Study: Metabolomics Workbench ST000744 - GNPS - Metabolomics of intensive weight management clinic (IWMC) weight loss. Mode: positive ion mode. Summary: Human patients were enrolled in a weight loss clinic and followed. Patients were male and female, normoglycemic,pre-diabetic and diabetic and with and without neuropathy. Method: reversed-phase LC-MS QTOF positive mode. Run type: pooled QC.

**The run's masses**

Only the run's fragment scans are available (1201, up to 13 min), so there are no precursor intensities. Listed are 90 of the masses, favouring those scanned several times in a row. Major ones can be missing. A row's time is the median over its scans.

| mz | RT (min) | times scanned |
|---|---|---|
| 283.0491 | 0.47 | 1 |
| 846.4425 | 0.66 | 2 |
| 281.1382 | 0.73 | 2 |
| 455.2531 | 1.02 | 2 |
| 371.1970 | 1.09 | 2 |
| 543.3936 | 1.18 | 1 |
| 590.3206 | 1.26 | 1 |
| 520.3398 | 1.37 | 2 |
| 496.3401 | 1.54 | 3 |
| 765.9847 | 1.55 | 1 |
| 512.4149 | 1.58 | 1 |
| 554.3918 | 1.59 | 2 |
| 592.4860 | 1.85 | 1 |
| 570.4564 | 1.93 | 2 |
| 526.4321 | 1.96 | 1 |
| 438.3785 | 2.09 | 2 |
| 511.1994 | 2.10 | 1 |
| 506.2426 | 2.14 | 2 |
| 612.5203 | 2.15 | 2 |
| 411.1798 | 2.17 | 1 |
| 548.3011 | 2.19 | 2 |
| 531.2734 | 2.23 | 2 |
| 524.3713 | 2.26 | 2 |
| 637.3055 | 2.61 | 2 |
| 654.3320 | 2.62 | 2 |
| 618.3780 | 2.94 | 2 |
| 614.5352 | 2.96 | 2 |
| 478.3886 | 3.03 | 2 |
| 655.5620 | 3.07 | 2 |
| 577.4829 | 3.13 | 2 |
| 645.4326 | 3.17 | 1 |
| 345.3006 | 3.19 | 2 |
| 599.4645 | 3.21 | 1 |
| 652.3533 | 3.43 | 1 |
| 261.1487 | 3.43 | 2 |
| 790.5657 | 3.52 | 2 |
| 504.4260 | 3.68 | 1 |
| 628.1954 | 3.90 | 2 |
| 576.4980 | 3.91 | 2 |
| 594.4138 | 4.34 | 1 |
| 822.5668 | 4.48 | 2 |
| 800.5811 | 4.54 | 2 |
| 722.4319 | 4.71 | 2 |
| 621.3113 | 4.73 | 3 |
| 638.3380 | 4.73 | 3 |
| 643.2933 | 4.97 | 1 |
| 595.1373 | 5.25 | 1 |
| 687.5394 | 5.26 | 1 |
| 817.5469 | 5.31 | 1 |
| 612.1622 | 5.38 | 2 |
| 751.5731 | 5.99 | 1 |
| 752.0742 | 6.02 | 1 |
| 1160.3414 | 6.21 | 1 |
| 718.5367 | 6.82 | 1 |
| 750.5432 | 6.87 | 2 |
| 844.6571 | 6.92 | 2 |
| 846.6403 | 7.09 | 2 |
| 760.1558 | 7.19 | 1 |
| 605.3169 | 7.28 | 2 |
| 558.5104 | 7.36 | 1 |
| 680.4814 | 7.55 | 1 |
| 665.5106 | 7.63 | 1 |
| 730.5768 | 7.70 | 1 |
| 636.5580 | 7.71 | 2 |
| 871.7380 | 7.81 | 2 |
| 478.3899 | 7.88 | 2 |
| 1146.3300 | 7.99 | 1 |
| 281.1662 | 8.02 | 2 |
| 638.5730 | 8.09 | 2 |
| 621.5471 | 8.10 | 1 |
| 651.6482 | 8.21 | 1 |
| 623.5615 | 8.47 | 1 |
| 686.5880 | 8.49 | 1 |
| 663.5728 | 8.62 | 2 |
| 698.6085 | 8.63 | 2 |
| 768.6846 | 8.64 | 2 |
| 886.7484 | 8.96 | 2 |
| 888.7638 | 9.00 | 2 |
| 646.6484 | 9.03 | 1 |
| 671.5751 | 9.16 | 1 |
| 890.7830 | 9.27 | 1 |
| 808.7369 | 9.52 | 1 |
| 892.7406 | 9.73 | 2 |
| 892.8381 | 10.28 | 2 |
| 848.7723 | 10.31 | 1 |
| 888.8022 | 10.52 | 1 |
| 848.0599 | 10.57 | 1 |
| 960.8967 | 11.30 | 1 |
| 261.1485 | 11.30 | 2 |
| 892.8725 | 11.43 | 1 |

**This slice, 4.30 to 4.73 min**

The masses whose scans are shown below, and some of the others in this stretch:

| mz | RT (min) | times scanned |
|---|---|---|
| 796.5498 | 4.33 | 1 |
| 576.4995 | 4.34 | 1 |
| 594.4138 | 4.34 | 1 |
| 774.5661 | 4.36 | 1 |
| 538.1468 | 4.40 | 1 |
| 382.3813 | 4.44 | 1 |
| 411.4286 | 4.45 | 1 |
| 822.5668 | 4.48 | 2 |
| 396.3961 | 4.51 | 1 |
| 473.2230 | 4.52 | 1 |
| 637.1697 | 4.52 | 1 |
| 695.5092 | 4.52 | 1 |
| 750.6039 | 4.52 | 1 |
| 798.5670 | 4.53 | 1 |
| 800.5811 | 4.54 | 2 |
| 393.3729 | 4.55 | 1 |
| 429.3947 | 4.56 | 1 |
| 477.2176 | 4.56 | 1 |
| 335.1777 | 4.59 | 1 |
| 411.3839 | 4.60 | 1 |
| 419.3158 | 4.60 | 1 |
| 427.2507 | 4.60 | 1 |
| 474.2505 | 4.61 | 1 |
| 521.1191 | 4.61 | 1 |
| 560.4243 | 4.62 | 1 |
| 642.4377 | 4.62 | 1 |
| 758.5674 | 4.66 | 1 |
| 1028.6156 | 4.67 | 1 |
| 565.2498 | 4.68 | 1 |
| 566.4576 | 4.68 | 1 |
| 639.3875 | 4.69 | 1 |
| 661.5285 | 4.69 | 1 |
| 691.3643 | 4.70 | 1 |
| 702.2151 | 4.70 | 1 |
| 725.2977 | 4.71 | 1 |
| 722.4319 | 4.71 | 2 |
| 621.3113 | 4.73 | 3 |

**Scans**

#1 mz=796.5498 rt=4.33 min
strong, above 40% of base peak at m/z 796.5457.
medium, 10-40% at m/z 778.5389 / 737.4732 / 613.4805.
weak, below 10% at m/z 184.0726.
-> Ion formula probably C44H79NO9P+. (p = 0.58).
Peaks: 184.0726 C5H15NO4P+; 737.4732 C41H70O9P+ loss of C3H9N; 778.5389 C44H77NO8P+ loss of H2O; 796.5457 C44H79NO9P+ (precursor)

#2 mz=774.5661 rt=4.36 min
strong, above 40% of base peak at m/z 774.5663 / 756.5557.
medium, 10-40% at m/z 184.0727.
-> A weak lead: PC 34:2;O, C42H80NO9P, [M+H]+. This scan alone may not settle the call. (p = 0.70).
Peaks: 184.0727 C5H15NO4P+; 756.5557 C42H79NO8P+ loss of H2O; 774.5663 C42H81NO9P+ (precursor)

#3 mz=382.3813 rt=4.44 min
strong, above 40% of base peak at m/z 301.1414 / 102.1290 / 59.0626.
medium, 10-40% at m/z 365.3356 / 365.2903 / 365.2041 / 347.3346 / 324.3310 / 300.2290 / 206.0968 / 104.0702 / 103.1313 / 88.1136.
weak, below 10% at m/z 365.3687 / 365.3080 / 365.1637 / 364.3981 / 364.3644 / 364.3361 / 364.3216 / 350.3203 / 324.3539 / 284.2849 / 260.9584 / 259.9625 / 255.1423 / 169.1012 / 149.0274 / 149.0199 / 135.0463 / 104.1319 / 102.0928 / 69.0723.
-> Small ions: 169.1012 C13H13+, 104.0702 C4H10NO2+.

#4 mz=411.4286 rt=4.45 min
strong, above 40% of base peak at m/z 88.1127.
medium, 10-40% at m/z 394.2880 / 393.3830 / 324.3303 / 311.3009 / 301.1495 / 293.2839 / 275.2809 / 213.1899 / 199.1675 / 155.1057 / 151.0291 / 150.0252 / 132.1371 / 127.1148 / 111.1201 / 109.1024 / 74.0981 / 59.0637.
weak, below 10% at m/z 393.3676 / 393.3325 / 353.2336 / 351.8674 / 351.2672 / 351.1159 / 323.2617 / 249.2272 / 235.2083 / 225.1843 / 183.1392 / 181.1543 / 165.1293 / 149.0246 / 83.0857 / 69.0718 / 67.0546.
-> Small ions: 132.1371 C7H18NO+, 88.1127 C5H14N+, 83.0857 C6H11+, 67.0546 C5H7+.

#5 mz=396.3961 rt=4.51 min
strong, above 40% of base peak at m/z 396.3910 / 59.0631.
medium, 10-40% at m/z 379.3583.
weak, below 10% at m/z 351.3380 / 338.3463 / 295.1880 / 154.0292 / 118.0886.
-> Ion formula probably C24H50N3O+. This ion alone may not settle the call.

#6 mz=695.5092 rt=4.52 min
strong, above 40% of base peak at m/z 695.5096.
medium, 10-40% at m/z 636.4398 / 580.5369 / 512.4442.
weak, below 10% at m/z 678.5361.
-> [M+Na]+ of SM 32:2;O2, C37H73N2O6P. (p = 0.96).
Peaks: 636.4398 C34H64NNaO6P+ loss of C3H9N; 695.5096 C37H73N2NaO6P+ (precursor)

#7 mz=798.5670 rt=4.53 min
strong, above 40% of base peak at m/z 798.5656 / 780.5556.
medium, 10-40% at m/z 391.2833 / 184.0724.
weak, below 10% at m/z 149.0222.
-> C44H81NO9P+; most likely C44H80NO9P as [M+H]+. No structure assigned. (p = 0.91). Class: Glycerophospholipids.
Peaks: 184.0724 C5H15NO4P+; 391.2833 C24H39O4+; 780.5556 C44H79NO8P+ loss of H2O; 798.5656 C44H81NO9P+ (precursor)

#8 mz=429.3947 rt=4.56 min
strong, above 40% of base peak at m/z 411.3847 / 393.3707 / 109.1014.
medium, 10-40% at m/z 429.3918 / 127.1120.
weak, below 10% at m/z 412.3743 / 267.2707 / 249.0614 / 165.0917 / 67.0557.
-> C26H53O4+; most likely C26H52O4 as [M+H]+. No structure assigned. (p = 1.00).
Peaks: 109.1014 C8H13+; 127.1120 C8H15O+; 393.3707 C26H49O2+ loss of 2 H2O; 411.3847 C26H51O3+ loss of H2O; 429.3918 C26H53O4+ (precursor)

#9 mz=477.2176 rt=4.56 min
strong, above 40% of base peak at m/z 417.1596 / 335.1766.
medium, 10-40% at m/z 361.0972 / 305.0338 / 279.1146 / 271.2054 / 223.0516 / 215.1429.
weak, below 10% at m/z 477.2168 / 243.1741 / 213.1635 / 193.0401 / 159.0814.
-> Tentative formulas, best first: C29H34O4P+ 0.71. The first would be C29H33O4P as [M+H]+. If C29H34O4P+: assigned ions: 417.1596 C26H26O3P+, 361.0972 C22H18O3P+, 305.0338 C18H10O3P+, 271.2054 C19H27O+, 243.1741 C17H23O+, 223.0516 C11H12O3P+, 215.1429 C15H19O+.

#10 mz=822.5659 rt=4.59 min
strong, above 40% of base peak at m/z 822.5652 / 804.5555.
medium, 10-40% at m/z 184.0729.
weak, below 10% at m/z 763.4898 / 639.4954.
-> Likely the lipid PC 38:6;O (C46H80NO9P, [M+H]+). (p = 0.83).
Peaks: 184.0729 C5H15NO4P+; 763.4898 C43H72O9P+ loss of C3H9N; 804.5555 C46H79NO8P+ loss of H2O; 822.5652 C46H81NO9P+ (precursor)

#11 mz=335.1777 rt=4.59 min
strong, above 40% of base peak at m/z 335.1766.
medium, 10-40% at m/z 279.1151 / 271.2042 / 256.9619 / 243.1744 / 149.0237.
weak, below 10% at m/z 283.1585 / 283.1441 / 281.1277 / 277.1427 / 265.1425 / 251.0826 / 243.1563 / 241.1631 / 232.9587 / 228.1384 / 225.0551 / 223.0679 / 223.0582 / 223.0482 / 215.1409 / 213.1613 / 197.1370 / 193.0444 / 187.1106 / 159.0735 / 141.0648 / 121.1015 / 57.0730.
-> Neutral losses: C4H8 to 279.1151. Small ions: 121.1015 C9H13+.

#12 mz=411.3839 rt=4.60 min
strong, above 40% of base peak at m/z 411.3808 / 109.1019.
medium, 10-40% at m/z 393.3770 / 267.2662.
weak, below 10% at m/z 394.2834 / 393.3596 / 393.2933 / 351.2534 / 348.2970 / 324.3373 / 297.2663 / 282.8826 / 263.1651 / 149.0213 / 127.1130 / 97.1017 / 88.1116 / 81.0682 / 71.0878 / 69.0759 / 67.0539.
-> Elutes with scan 8, and the two masses fit one molecule, C26H52O4, as [M+H]+ there and [M+H-H2O]+ here. The ion is then C26H51O3+.
Peaks: 67.0539 C5H7+; 109.1019 C8H13+; 267.2662 C18H35O+; 411.3808 C26H51O3+ (precursor)

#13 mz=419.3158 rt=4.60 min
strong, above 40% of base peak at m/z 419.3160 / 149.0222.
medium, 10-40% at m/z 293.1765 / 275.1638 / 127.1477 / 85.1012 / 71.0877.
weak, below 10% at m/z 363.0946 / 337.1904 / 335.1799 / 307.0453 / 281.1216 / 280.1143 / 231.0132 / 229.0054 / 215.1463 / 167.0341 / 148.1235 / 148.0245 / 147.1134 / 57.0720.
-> Likely Diisononyl phthalate, CC(C)CCCCCCOC(=O)c1ccccc1C(=O)OCCCCCCC(C)C or a close isomer (C26H42O4, [M+H]+). (p = 0.74). Class: Benzene and substituted derivatives.
Peaks: 85.1012 C6H13+; 127.1477 C9H19+; 149.0222 C8H5O3+; 167.0341 C8H7O4+; 275.1638 C17H23O3+; 293.1765 C17H25O4+; 419.3160 C26H43O4+ (precursor)

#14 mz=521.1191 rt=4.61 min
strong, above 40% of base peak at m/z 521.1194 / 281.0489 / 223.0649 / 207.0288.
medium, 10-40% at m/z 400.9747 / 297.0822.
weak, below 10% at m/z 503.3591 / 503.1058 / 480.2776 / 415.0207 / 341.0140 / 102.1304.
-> Reads as siloxane background ion. (p = 0.95)

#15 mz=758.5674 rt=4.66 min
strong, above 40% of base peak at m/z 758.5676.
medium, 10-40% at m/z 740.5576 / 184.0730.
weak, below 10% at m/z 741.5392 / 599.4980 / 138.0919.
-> [M+H]+ of PC 34:2, C42H80NO8P (rule-based lipid annotation).
Peaks: 184.0730 C5H15NO4P+; 740.5576 C42H79NO7P+ loss of H2O; 758.5676 C42H81NO8P+ (precursor)

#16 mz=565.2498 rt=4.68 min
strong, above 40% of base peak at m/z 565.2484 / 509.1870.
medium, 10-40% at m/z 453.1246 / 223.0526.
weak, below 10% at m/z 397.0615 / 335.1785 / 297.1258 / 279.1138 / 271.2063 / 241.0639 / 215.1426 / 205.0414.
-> Ion formula probably C29H43O7P2+. (p = 0.58).
Peaks: 271.2063 C19H27O+; 397.0615 C17H19O7P2+; 453.1246 C21H27O7P2+; 509.1870 C25H35O7P2+ loss of C4H8; 565.2484 C29H43O7P2+ (precursor)

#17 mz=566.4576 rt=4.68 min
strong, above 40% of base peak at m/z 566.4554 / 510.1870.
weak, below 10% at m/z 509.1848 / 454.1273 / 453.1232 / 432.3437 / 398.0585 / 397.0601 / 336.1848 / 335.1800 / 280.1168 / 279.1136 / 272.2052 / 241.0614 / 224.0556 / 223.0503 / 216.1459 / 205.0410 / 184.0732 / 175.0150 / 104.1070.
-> Ion formula probably C30H65NO6P+.

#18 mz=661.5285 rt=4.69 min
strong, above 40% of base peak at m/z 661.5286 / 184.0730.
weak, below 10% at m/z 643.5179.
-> C36H74N2O6P+; most likely C36H73N2O6P as [M+H]+. No structure assigned. (p = 0.99). Class: Sphingolipids.
Peaks: 184.0730 C5H15NO4P+; 661.5286 C36H74N2O6P+ (precursor)

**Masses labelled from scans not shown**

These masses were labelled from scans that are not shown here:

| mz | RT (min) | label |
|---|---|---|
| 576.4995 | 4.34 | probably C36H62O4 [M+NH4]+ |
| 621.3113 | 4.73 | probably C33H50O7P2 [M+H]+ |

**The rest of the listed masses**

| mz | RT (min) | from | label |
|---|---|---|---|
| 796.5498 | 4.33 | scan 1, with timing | tentatively C44H79NO9P+, though it may just be [M+Na]+ of the molecule that gives 774.5661 (tentatively PC 34:2;O) |
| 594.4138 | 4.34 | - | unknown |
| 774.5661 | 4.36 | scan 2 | tentatively PC 34:2;O, C42H80NO9P [M+H]+ |
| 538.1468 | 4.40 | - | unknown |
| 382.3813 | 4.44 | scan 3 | unknown |
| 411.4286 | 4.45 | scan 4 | unknown |
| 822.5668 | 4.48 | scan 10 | likely PC 38:6;O, C46H80NO9P [M+H]+ |
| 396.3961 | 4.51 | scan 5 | tentatively C24H50N3O+ |
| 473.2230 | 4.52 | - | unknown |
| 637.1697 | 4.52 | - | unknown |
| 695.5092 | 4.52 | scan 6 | SM 32:2;O2, C37H73N2O6P [M+Na]+ |
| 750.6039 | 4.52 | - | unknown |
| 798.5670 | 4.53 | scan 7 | probably C44H80NO9P [M+H]+ |
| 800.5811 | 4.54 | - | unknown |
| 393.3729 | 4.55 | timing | probably [M+H-2H2O]+ of the molecule that gives 429.3947 (C26H52O4) |
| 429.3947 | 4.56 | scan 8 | probably C26H52O4 [M+H]+ |
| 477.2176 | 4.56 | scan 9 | unknown |
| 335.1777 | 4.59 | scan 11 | unknown |
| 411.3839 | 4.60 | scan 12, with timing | probably [M+H-H2O]+ of the molecule that gives 429.3947 (C26H52O4) |
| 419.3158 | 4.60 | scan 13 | likely Diisononyl phthalate or an isomer, C26H42O4 [M+H]+, usually a lab contaminant |
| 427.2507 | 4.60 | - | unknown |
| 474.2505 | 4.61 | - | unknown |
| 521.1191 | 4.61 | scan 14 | probably a siloxane background ion |
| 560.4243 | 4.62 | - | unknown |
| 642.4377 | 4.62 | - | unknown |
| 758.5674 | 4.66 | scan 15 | PC 34:2, C42H80NO8P [M+H]+ |
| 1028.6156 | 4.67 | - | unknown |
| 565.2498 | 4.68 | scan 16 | tentatively C29H43O7P2+ |
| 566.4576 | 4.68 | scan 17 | tentatively C30H65NO6P+ |
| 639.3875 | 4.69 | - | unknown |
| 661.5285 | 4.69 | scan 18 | probably C36H73N2O6P [M+H]+ |
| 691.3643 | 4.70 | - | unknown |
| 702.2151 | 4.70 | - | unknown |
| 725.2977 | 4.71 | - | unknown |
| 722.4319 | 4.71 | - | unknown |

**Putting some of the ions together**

- At 4.56 min, 3 masses probably come from one molecule, C26H52O4: 429.3947 [M+H]+, 411.3839 [M+H-H2O]+ and 393.3729 [M+H-2H2O]+.